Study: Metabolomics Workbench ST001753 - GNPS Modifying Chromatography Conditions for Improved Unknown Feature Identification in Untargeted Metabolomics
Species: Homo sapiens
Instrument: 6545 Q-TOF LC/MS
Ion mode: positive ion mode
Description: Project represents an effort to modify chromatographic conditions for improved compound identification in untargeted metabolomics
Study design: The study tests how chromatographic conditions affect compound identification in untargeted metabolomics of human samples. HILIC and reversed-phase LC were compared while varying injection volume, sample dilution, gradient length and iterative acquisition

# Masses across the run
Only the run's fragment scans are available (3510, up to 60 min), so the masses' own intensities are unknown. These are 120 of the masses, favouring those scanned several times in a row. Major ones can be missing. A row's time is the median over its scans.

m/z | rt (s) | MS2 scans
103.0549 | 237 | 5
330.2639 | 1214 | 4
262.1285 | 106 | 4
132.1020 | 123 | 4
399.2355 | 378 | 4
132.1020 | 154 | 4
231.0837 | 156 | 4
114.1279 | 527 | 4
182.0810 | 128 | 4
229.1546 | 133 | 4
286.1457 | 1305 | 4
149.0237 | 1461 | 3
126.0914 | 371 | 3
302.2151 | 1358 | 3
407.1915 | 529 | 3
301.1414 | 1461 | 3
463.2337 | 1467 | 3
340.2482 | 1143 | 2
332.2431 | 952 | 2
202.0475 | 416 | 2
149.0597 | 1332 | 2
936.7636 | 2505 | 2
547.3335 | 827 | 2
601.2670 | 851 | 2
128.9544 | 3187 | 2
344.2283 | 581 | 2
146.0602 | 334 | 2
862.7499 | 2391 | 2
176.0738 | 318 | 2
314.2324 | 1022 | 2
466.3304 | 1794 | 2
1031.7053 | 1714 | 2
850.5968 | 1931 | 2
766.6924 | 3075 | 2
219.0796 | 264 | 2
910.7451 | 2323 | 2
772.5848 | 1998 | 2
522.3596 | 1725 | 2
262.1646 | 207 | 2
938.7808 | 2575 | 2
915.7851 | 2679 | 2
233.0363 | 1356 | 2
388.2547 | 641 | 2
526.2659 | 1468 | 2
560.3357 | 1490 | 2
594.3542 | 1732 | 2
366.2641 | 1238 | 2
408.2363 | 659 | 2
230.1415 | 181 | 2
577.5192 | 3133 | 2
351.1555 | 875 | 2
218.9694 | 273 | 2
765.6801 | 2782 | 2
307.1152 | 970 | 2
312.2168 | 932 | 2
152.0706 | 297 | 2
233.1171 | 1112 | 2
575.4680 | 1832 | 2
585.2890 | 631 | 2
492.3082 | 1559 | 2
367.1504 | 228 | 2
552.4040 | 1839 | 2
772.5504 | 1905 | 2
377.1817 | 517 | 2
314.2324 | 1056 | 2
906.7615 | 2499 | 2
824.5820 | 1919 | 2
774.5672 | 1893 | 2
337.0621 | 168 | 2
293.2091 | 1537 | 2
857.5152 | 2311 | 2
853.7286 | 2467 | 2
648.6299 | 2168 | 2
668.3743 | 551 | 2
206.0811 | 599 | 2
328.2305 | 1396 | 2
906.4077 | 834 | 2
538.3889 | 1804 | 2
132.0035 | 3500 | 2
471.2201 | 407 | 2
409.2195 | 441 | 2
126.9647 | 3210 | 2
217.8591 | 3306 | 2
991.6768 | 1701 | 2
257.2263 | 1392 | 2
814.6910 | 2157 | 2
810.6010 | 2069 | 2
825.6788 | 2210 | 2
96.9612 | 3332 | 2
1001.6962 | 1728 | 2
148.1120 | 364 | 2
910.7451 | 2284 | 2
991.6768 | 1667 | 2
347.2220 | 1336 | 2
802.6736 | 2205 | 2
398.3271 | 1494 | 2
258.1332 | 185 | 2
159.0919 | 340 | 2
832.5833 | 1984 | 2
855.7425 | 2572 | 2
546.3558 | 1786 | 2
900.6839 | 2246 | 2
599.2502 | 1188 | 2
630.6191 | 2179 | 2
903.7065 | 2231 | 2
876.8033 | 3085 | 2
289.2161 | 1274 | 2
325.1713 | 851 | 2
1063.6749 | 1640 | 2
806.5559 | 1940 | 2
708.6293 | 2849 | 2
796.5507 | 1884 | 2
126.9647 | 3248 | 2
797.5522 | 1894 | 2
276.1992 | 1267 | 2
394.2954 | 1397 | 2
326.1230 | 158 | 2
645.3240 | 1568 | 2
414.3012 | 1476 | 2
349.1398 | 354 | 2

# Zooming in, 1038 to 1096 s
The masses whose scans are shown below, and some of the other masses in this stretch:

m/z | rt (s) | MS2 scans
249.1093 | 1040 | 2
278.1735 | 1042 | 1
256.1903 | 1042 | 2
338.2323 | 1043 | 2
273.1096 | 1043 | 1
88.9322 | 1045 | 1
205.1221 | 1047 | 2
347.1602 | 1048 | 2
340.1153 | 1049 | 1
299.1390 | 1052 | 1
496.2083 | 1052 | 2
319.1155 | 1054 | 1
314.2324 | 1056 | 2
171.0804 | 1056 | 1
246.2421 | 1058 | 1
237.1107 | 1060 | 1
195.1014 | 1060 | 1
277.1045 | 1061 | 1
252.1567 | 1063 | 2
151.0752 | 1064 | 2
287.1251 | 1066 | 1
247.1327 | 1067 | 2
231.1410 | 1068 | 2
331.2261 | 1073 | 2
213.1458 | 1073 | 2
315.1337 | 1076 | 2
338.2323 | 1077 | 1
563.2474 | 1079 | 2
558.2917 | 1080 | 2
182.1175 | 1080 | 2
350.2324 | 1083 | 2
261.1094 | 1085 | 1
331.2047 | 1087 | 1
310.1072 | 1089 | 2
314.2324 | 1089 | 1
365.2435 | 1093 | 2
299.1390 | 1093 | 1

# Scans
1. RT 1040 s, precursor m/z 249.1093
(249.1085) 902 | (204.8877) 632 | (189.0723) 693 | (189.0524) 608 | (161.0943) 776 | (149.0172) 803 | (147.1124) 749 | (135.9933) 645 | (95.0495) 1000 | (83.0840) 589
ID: Tentative composition C12H18NaO4+. Much of the strong signal is not assigned to this ion.

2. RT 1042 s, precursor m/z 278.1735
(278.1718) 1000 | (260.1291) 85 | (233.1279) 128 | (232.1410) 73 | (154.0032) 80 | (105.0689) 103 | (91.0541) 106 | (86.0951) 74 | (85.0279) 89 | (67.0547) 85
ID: Tentative composition C14H25NNaO3+. Another ion of the same compound would help confirm this.

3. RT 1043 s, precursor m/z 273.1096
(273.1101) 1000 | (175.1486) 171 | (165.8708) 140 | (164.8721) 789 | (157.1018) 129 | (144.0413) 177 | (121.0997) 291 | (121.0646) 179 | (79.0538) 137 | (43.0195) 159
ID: Tentative composition C14H18NaO4+.

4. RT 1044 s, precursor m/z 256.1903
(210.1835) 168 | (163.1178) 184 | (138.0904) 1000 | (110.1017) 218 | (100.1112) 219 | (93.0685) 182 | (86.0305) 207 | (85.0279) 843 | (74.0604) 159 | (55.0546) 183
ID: Likely formula C14H25NO3 ([M+H]+, ion C14H26NO3+).
Peak formulas, by exact mass: 55.0546 = C4H7+ | 74.0604 = C3H8NO+ (C11H18O2 lost) | 85.0279 = C4H5O2+ (C10H21NO lost) | 100.1112 = C6H14N+ (C8H12O3 lost) | 138.0904 = C8H12NO+ (C6H14O2 lost) | 210.1835 = C13H24NO+ (CH2O2 lost)

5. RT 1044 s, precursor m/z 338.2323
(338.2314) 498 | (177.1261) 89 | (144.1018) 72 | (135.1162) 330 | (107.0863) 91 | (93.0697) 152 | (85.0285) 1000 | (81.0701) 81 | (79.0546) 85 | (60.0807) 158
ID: acylcarnitine; CAR 12:3; C19H31NO4; [M+H]+.
Peak formulas, by exact mass: 60.0807 = C3H10N+ | 79.0546 = C6H7+ | 81.0701 = C6H9+ | 85.0285 = C4H5O2+ | 93.0697 = C7H9+ | 107.0863 = C8H11+ | 135.1162 = C10H15+ | 144.1018 = C7H14NO2+ (C12H18O2 lost) | 177.1261 = C12H17O+ (C7H15NO3 lost) | 338.2314 = precursor

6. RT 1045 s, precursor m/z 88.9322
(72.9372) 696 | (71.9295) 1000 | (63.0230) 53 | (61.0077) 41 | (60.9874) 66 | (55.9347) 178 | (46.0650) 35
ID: Reads as inorganic or metal-containing ion.

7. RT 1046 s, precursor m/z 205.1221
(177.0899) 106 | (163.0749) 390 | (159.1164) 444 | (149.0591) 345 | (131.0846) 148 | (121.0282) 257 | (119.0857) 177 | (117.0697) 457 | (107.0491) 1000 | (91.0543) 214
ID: Composition C13H17O2+; not identified further. Likely class: Phenylpropanoic acids.
Peak formulas, by exact mass: 91.0543 = C7H7+ (C6H10O2 lost) | 107.0491 = C7H7O+ (C6H10O lost) | 117.0697 = C9H9+ (C4H8O2 lost) | 119.0857 = C9H11+ (C4H6O2 lost) | 121.0282 = C7H5O2+ (C6H12 lost) | 131.0846 = C10H11+ (C3H6O2 lost) | 149.0591 = C9H9O2+ (C4H8 lost) | 159.1164 = C12H15+ (CH2O2 lost) | 163.0749 = C10H11O2+ (C3H6 lost) | 177.0899 = C11H13O2+ (C2H4 lost)

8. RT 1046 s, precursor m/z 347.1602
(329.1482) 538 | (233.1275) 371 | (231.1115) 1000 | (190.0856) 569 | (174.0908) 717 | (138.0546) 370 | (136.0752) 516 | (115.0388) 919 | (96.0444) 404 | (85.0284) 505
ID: Likely formula C18H22N2O5 ([M+H]+, ion C18H23N2O5+).
Peak formulas, by exact mass: 85.0284 = C4H5O2+ | 96.0444 = C5H6NO+ | 115.0388 = C5H7O3+ | 136.0752 = C8H10NO+ | 138.0546 = C7H8NO2+ | 174.0908 = C11H12NO+ (C7H11NO4 lost) | 190.0856 = C11H12NO2+ (C7H11NO3 lost) | 231.1115 = C13H15N2O2+ (C5H8O3 lost) | 233.1275 = C13H17N2O2+ (C5H6O3 lost) | 329.1482 = C18H21N2O4+ (H2O lost)

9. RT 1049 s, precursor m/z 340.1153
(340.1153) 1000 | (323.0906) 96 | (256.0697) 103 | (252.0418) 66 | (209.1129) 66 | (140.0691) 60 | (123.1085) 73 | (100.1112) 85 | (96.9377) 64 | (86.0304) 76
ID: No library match. No formula scored well. Small ions: 100.1112 C6H14N+.

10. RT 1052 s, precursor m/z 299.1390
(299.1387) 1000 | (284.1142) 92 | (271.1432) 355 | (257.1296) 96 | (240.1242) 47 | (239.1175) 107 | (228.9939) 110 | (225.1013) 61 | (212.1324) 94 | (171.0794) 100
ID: Likely formula C17H18N2O3 ([M+H]+, ion C17H19N2O3+).
Peak formulas, by exact mass: 171.0794 = C12H11O+ (C5H8N2O2 lost) | 225.1013 = C14H13N2O+ (C3H6O2 lost) | 239.1175 = C15H15N2O+ (C2H4O2 lost) | 240.1242 = C15H16N2O+• | 257.1296 = C15H17N2O2+ (C2H2O lost) | 271.1432 = C16H19N2O2+ (CO lost) | 284.1142 = C16H16N2O3+• | 299.1387 = precursor

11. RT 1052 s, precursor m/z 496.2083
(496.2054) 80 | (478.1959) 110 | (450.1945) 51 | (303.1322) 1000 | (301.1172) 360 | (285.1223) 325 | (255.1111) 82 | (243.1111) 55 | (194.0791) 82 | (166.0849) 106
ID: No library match. Formula candidates: C26H30N3O7+, score 0.43. Losses from the precursor: H2O to 478.1959.

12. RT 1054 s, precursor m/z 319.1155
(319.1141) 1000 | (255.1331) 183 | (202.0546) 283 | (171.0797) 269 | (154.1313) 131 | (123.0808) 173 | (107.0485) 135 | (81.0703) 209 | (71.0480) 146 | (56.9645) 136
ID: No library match. No formula scored well. Small ions: 123.0808 C8H11O+, 81.0703 C6H9+.

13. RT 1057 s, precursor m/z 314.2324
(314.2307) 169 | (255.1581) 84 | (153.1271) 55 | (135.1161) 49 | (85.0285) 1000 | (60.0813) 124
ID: Composition C17H32NO4+; not identified further. Likely class: Fatty Acyls.
Peak formulas, by exact mass: 60.0813 = C3H10N+ | 85.0285 = C4H5O2+ | 135.1161 = C10H15+ (C7H17NO4 lost) | 153.1271 = C10H17O+ (C7H15NO3 lost) | 255.1581 = C14H23O4+ (C3H9N lost) | 314.2307 = precursor

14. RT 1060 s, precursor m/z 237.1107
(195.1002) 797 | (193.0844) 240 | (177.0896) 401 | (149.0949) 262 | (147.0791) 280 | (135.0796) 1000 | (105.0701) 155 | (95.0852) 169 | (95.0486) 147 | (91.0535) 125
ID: Tentative composition C13H17O4+. This spectrum alone may not be enough to confirm it.
Peak formulas, by exact mass: 91.0535 = C7H7+ (C6H10O4 lost) | 95.0486 = C6H7O+ (C7H10O3 lost) | 95.0852 = C7H11+ (C6H6O4 lost) | 105.0701 = C8H9+ (C5H8O4 lost) | 135.0796 = C9H11O+ (C4H6O3 lost) | 149.0949 = C10H13O+ (C3H4O3 lost) | 177.0896 = C11H13O2+ (C2H4O2 lost) | 193.0844 = C11H13O3+ (C2H4O lost) | 195.1002 = C11H15O3+ (C2H2O lost)

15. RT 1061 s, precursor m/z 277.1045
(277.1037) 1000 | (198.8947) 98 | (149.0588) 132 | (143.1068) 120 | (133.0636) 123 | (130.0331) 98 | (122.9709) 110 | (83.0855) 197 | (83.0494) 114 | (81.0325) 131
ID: Tentative composition C13H18NaO5+.

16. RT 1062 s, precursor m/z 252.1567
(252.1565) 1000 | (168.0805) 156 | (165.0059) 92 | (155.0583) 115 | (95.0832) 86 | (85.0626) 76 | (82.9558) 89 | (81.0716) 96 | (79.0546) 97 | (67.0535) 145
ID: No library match. No formula scored well. Small ions: 67.0535 C5H7+.

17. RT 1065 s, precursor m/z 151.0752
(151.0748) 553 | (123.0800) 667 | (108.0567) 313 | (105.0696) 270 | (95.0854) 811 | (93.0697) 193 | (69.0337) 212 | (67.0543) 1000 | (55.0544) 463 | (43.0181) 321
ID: Composition C9H11O2+; not identified further.
Peak formulas, by exact mass: 43.0181 = C2H3O+ (C7H8O lost) | 55.0544 = C4H7+ (C5H4O2 lost) | 67.0543 = C5H7+ (C4H4O2 lost) | 69.0337 = C4H5O+ (C5H6O lost) | 93.0697 = C7H9+ (C2H2O2 lost) | 95.0854 = C7H11+ (C2O2 lost) | 105.0696 = C8H9+ (CH2O2 lost) | 108.0567 = C7H8O+• | 123.0800 = C8H11O+ (CO lost) | 151.0748 = precursor

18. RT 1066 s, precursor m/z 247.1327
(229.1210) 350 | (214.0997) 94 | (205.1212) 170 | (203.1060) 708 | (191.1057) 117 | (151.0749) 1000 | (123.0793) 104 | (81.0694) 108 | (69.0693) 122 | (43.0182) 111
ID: Composition C15H19O3+; not identified further. Likely class: Benzopyrans.
Peak formulas, by exact mass: 43.0182 = C2H3O+ | 69.0693 = C5H9+ (C10H10O3 lost) | 81.0694 = C6H9+ (C9H10O3 lost) | 123.0793 = C8H11O+ (C7H8O2 lost) | 151.0749 = C9H11O2+ (C6H8O lost) | 191.1057 = C12H15O2+ (C3H4O lost) | 203.1060 = C13H15O2+ (C2H4O lost) | 205.1212 = C13H17O2+ (C2H2O lost) | 229.1210 = C15H17O2+ (H2O lost)

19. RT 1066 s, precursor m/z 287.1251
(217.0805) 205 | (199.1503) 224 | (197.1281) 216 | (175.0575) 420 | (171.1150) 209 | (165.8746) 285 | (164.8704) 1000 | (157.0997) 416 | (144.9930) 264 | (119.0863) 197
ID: Tentative composition C15H20NaO4+. Much of the strong signal is not assigned to this ion.

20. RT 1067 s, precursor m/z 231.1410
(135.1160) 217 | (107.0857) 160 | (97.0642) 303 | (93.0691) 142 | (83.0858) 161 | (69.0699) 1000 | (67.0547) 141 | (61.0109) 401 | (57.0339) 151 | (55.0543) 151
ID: Composition C12H23O2S+; not identified further.
Peak formulas, by exact mass: 55.0543 = C4H7+ (C8H16O2S lost) | 57.0339 = C3H5O+ (C9H18OS lost) | 61.0109 = C2H5S+ (C10H18O2 lost) | 67.0547 = C5H7+ (C7H16O2S lost) | 69.0699 = C5H9+ (C7H14O2S lost) | 83.0858 = C6H11+ (C6H12O2S lost) | 93.0691 = C7H9+ | 97.0642 = C6H9O+ (C6H14OS lost) | 107.0857 = C8H11+ | 135.1160 = C10H15+

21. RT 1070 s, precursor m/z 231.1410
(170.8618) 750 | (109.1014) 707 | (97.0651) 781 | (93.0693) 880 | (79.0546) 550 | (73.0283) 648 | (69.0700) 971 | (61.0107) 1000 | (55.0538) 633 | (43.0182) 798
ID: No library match. No formula scored well. Small ions: 109.1014 C8H13+, 97.0651 C6H9O+, 73.0283 C3H5O2+, 69.0700 C5H9+, 55.0538 C4H7+, 43.0182 C2H3O+.

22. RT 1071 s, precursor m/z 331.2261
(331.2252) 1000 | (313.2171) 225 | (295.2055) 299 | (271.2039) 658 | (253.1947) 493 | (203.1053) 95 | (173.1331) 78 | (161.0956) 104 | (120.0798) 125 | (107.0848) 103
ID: Formula only (level 4): ion C21H31O3+; adduct uncertain.
Peak formulas, by exact mass: 107.0848 = C8H11+ | 161.0956 = C11H13O+ (C10H18O2 lost) | 173.1331 = C13H17+ (C8H14O3 lost) | 203.1053 = C13H15O2+ (C8H16O lost) | 253.1947 = C19H25+ (C2H6O3 lost) | 271.2039 = C19H27O+ (C2H4O2 lost) | 295.2055 = C21H27O+ (2 H2O lost) | 313.2171 = C21H29O2+ (H2O lost) | 331.2252 = precursor

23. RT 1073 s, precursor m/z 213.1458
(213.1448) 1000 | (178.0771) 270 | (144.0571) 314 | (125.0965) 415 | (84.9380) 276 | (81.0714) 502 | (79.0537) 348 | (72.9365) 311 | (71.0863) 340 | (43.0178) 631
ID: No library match. No formula scored well. Small ions: 71.0863 C5H11+.

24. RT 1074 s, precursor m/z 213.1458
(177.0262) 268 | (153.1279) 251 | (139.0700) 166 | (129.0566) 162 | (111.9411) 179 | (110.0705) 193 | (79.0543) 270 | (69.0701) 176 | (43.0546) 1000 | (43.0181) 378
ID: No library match. No formula scored well. Small ions: 110.0705 C5H8N3+, 43.0546 C3H7+.

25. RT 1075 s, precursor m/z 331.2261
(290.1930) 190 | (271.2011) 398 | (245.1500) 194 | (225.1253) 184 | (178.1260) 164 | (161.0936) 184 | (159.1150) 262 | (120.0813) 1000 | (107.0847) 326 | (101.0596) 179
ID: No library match. No formula scored well. Small ions: 120.0813 C8H10N+, 107.0847 C8H11+.

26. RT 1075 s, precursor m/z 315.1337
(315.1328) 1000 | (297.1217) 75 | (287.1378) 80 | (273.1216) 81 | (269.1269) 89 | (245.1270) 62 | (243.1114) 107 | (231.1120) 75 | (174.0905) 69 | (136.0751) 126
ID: Likely formula C17H18N2O4 ([M+H]+, ion C17H19N2O4+).
Peak formulas, by exact mass: 136.0751 = C8H10NO+ (C9H9NO3 lost) | 174.0905 = C11H12NO+ (C6H7NO3 lost) | 231.1120 = C13H15N2O2+ (C4H4O2 lost) | 243.1114 = C14H15N2O2+ (C3H4O2 lost) | 245.1270 = C14H17N2O2+ (C3H2O2 lost) | 269.1269 = C16H17N2O2+ (CH2O2 lost) | 273.1216 = C15H17N2O3+ (C2H2O lost) | 287.1378 = C16H19N2O3+ (CO lost) | 297.1217 = C17H17N2O3+ (H2O lost) | 315.1328 = precursor

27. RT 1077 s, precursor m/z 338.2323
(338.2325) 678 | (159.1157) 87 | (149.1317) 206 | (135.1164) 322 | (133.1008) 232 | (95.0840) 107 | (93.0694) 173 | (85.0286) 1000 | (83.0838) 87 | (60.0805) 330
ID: Likely formula C19H31NO4 ([M+H]+, ion C19H32NO4+).
Peak formulas, by exact mass: 60.0805 = C3H10N+ | 85.0286 = C4H5O2+ | 93.0694 = C7H9+ | 133.1008 = C10H13+ | 135.1164 = C10H15+ | 149.1317 = C11H17+ (C8H15NO4 lost) | 159.1157 = C12H15+ (C7H17NO4 lost) | 338.2325 = precursor

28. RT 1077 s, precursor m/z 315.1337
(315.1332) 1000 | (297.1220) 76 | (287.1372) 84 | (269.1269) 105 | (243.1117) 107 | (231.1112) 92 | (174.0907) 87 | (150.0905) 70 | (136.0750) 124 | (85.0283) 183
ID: Likely formula C17H18N2O4 ([M+H]+, ion C17H19N2O4+).
Peak formulas, by exact mass: 85.0283 = C4H5O2+ | 136.0750 = C8H10NO+ (C9H9NO3 lost) | 150.0905 = C9H12NO+ (C8H7NO3 lost) | 174.0907 = C11H12NO+ (C6H7NO3 lost) | 231.1112 = C13H15N2O2+ (C4H4O2 lost) | 243.1117 = C14H15N2O2+ (C3H4O2 lost) | 269.1269 = C16H17N2O2+ (CH2O2 lost) | 287.1372 = C16H19N2O3+ (CO lost) | 297.1220 = C17H17N2O3+ (H2O lost) | 315.1332 = precursor

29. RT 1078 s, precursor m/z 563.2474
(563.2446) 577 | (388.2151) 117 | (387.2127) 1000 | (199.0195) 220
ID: Likely formula C27H40O11 ([M+Na]+, ion C27H40NaO11+).
Ranked candidates for C27H40O11 [M+Na]+: 0.17 Tetrahydroaldosterone-3-glucuronide, CC12CCC(OC3OC(C(=O)O)C(O)C(O)C3O)CC1CCC1C2C2CC3(C(O)O2)C(C(=O)CO)CCC13 | 0.12 CC12CCC(O)CC1CCC1C2C(=O)CC2(C)C1CCC2(O)C(=O)COC1OC(C(=O)O)C(O)C(O)C1O | 0.71 something else
Peak formulas, by exact mass: 387.2127 = C21H32NaO5+ (C6H8O6 lost) | 563.2446 = precursor

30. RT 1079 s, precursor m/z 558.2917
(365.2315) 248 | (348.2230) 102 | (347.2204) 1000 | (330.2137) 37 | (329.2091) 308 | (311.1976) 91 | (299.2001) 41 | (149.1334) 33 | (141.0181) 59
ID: Comes out with scan 29, and together they fit one molecule, C27H40O11, as [M+Na]+ there and [M+NH4]+ here. So this ion is probably C27H44NO11+.
Ranked candidates for C27H40O11 [M+NH4]+: 0.38 CC12CCC(OC3OC(C(=O)O)C(O)C(O)C3O)CC1CCC1C2C(=O)CC2(C)C1CCC2(O)C(=O)CO | 0.21 CC12CCC(O)CC1CCC1C2C(=O)CC2(C)C1CCC2(O)C(=O)COC1OC(C(=O)O)C(O)C(O)C1O | 0.04 Tetrahydroaldosterone-3-glucuronide, CC12CCC(OC3OC(C(=O)O)C(O)C(O)C3O)CC1CCC1C2C2CC3(C(O)O2)C(C(=O)CO)CCC13 | 0.37 something else
Peak formulas, by exact mass: 141.0181 = C6H5O4+ | 299.2001 = C20H27O2+ | 329.2091 = C21H29O3+ | 347.2204 = C21H31O4+ | 365.2315 = C21H33O5+ (C6H11NO6 lost)

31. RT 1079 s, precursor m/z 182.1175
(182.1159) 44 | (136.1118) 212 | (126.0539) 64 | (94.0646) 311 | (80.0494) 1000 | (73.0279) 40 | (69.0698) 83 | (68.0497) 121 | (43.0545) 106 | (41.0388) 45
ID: [M+H]+ of C10H15NO2; best candidate, uncertain: 4-methyl-2-(1h-pyrrol-1-yl)pentanoic acid, CC(C)CC(C(=O)O)n1cccc1. Likely class: Carboxylic acids and derivatives.
Ranked candidates for C10H15NO2 [M+H]+: 0.70 4-methyl-2-(1h-pyrrol-1-yl)pentanoic acid, CC(C)CC(C(=O)O)n1cccc1 | 0.03 3-methyl-2-(pyrrol-1-ylmethyl)butanoic acid, CC(C)C(Cn1cccc1)C(=O)O | 0.27 something else
Peak formulas, by exact mass: 41.0388 = C3H5+ (C7H11NO2 lost) | 43.0545 = C3H7+ (C7H9NO2 lost) | 68.0497 = C4H6N+ (C6H10O2 lost) | 69.0698 = C5H9+ (C5H7NO2 lost) | 80.0494 = C5H6N+ (C5H10O2 lost) | 94.0646 = C6H8N+ (C4H8O2 lost) | 126.0539 = C6H8NO2+ (C4H8 lost) | 136.1118 = C9H14N+ (CH2O2 lost) | 182.1159 = precursor

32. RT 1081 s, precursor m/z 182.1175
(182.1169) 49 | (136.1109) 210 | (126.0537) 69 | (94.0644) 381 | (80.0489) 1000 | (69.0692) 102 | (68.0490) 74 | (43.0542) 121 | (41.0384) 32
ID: [M+H]+ of C10H15NO2; best candidate, uncertain: 4-methyl-2-(1h-pyrrol-1-yl)pentanoic acid, CC(C)CC(C(=O)O)n1cccc1. Likely class: Carboxylic acids and derivatives.
Ranked candidates for C10H15NO2 [M+H]+: 0.70 4-methyl-2-(1h-pyrrol-1-yl)pentanoic acid, CC(C)CC(C(=O)O)n1cccc1 | 0.03 3-methyl-2-(pyrrol-1-ylmethyl)butanoic acid, CC(C)C(Cn1cccc1)C(=O)O | 0.27 something else
Peak formulas, by exact mass: 43.0542 = C3H7+ (C7H9NO2 lost) | 68.0490 = C4H6N+ (C6H10O2 lost) | 69.0692 = C5H9+ (C5H7NO2 lost) | 80.0489 = C5H6N+ (C5H10O2 lost) | 94.0644 = C6H8N+ (C4H8O2 lost) | 126.0537 = C6H8NO2+ (C4H8 lost) | 136.1109 = C9H14N+ (CH2O2 lost) | 182.1169 = precursor

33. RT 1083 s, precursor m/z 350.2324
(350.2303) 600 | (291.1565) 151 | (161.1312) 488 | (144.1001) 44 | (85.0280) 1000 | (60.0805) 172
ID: Likely formula C20H31NO4 ([M+H]+, ion C20H32NO4+). Likely class: Fatty Acyls.
Ranked candidates for C20H31NO4 [M+H]+: 0.15 CC(C)Cc1ccc(C(C)C(=O)OC(CC(=O)[O-])C[N+](C)(C)C)cc1 (in silico) | 0.85 something else
Peak formulas, by exact mass: 60.0805 = C3H10N+ | 85.0280 = C4H5O2+ | 161.1312 = C12H17+ (C8H15NO4 lost) | 350.2303 = precursor

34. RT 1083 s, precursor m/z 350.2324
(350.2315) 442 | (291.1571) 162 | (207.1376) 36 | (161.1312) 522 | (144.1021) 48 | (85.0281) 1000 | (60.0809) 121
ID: Composition C20H32NO4+; not identified further. Likely class: Fatty Acyls.
Peak formulas, by exact mass: 60.0809 = C3H10N+ | 85.0281 = C4H5O2+ | 144.1021 = C7H14NO2+ | 161.1312 = C12H17+ (C8H15NO4 lost) | 291.1571 = C17H23O4+ (C3H9N lost) | 350.2315 = precursor

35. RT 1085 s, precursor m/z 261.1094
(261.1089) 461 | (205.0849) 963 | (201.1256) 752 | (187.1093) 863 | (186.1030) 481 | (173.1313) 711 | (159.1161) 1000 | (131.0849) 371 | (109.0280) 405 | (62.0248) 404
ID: Tentative composition C13H18NaO4+.
Peak formulas, by exact mass: 109.0280 = C6H5O2+ (C7H13NaO2 lost) | 131.0849 = C10H11+ (C3H7NaO4 lost) | 159.1161 = C12H15+ (CH3NaO4 lost) | 186.1030 = C13H14O+• | 187.1093 = C11H16NaO+ (C2H2O3 lost) | 205.0849 = C12H13O3+ | 261.1089 = precursor

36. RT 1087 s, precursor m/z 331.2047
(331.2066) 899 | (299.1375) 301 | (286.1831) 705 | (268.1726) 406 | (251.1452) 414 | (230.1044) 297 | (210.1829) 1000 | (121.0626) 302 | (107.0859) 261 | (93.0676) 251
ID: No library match. No formula scored well. Losses from the precursor: CH3NO to 286.1831. Small ions: 107.0859 C8H11+.

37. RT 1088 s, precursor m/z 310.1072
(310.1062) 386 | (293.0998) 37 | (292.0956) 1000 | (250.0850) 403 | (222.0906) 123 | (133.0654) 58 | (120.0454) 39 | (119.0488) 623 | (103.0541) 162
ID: Tentatively O=C(O)CCc1nc(-c2ccc(O)cc2)c(-c2ccccc2)o1 or a related isomer (C18H15NO4, [M+H]+). Likely class: Azoles.
Ranked candidates for C18H15NO4 [M+H]+: 0.33 O=C(O)CCc1nc(-c2ccc(O)cc2)c(-c2ccccc2)o1 | 0.11 O=C(O)CCc1nc(-c2ccccc2)c(-c2ccc(O)cc2)o1 | 0.56 something else
Peak formulas, by exact mass: 103.0541 = C8H7+ | 119.0488 = C8H7O+ (C10H9NO3 lost) | 133.0654 = C9H9O+ (C9H7NO3 lost) | 222.0906 = C15H12NO+ (C3H4O3 lost) | 250.0850 = C16H12NO2+ (C2H4O2 lost) | 292.0956 = C18H14NO3+ (H2O lost) | 310.1062 = precursor

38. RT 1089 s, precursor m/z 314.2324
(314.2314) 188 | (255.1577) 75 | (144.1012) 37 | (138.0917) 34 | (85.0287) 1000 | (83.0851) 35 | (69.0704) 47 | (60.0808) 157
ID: Fragments are those of a acylcarnitine. Mass fits CAR 10:1, C17H31NO4, as [M+H]+.
Peak formulas, by exact mass: 60.0808 = C3H10N+ | 69.0704 = C5H9+ | 85.0287 = C4H5O2+ | 255.1577 = C14H23O4+ (C3H9N lost) | 314.2314 = precursor

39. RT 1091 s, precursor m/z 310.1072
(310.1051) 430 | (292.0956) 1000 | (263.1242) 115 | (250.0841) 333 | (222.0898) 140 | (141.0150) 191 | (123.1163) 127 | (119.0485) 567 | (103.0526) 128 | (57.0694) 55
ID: Tentatively O=C(O)CCc1nc(-c2ccc(O)cc2)c(-c2ccccc2)o1 or a related isomer (C18H15NO4, [M+H]+). Likely class: Azoles.
Ranked candidates for C18H15NO4 [M+H]+: 0.32 O=C(O)CCc1nc(-c2ccc(O)cc2)c(-c2ccccc2)o1 | 0.11 O=C(O)CCc1nc(-c2ccccc2)c(-c2ccc(O)cc2)o1 | 0.57 something else
Peak formulas, by exact mass: 57.0694 = C4H9+ | 119.0485 = C8H7O+ (C10H9NO3 lost) | 222.0898 = C15H12NO+ (C3H4O3 lost) | 292.0956 = C18H14NO3+ (H2O lost) | 310.1051 = precursor

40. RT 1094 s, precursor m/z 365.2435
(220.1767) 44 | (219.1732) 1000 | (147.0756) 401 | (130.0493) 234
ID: Likely formula C20H32N2O4 ([M+H]+, ion C20H33N2O4+). Likely class: Carboxylic acids and derivatives.
Ranked candidates for C20H32N2O4 [M+H]+: 0.22 CC(C)(C)c1cc(CNC(CCC(N)=O)C(=O)O)cc(C(C)(C)C)c1O (in silico) | 0.78 something else
Peak formulas, by exact mass: 130.0493 = C5H8NO3+ | 147.0756 = C5H11N2O3+ | 219.1732 = C15H23O+ (C5H10N2O3 lost)

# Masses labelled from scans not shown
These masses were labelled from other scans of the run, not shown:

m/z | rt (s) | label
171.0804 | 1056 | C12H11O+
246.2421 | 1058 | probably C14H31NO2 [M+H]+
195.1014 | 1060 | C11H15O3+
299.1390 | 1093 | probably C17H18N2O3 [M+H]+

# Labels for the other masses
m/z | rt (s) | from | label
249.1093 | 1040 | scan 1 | tentatively C12H18NaO4+ (the spectrum may be mixed)
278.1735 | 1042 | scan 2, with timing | probably [M+Na]+ of the molecule that gives 256.1903 (C14H25NO3)
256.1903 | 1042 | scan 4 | probably C14H25NO3 [M+H]+
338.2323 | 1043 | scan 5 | CAR 12:3, C19H31NO4 [M+H]+
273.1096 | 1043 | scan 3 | tentatively C14H18NaO4+
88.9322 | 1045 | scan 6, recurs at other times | probably an inorganic or metal-containing ion (perhaps background, or a peak's tail)
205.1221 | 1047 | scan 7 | C13H17O2+
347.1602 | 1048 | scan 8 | probably C18H22N2O5 [M+H]+
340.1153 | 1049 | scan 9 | unassigned
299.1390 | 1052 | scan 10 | probably C17H18N2O3 [M+H]+
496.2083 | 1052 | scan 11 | unassigned
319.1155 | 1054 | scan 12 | unassigned
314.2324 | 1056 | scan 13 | C17H32NO4+
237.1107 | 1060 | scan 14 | tentatively C13H17O4+
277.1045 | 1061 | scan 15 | tentatively C13H18NaO5+
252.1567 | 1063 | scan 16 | unassigned
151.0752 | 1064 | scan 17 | C9H11O2+
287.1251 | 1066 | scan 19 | tentatively C15H20NaO4+ (the spectrum may be mixed)
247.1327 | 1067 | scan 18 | C15H19O3+
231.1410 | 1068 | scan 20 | C12H23O2S+
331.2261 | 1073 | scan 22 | C21H31O3+
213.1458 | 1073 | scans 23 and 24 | unassigned
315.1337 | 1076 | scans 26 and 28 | probably C17H18N2O4 [M+H]+
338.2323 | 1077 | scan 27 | probably C19H31NO4 [M+H]+
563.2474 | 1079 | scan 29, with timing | probably [M+Na]+ of the molecule that gives 558.2917 (C27H40O11)
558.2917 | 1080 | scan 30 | probably C27H40O11 [M+NH4]+
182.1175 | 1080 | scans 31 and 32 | tentatively 4-methyl-2-(1h-pyrrol-1-yl)pentanoic acid, C10H15NO2 [M+H]+
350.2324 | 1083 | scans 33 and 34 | probably C20H31NO4 [M+H]+
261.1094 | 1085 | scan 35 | tentatively C13H18NaO4+
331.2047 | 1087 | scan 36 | unassigned
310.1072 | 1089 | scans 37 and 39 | tentatively O=C(O)CCc1nc(-c2ccc(O)cc2)c(-c2ccccc2)o1 or an isomer, C18H15NO4 [M+H]+
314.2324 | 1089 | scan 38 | CAR 10:1, C17H31NO4 [M+H]+
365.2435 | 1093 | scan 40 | probably C20H32N2O4 [M+H]+

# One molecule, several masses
- At 1042 s, 2 masses probably come from one molecule, C14H25NO3: 256.1903 [M+H]+ and 278.1735 [M+Na]+.
- At 1080 s, 2 masses probably come from one molecule, C27H40O11: 558.2917 [M+NH4]+ and 563.2474 [M+Na]+.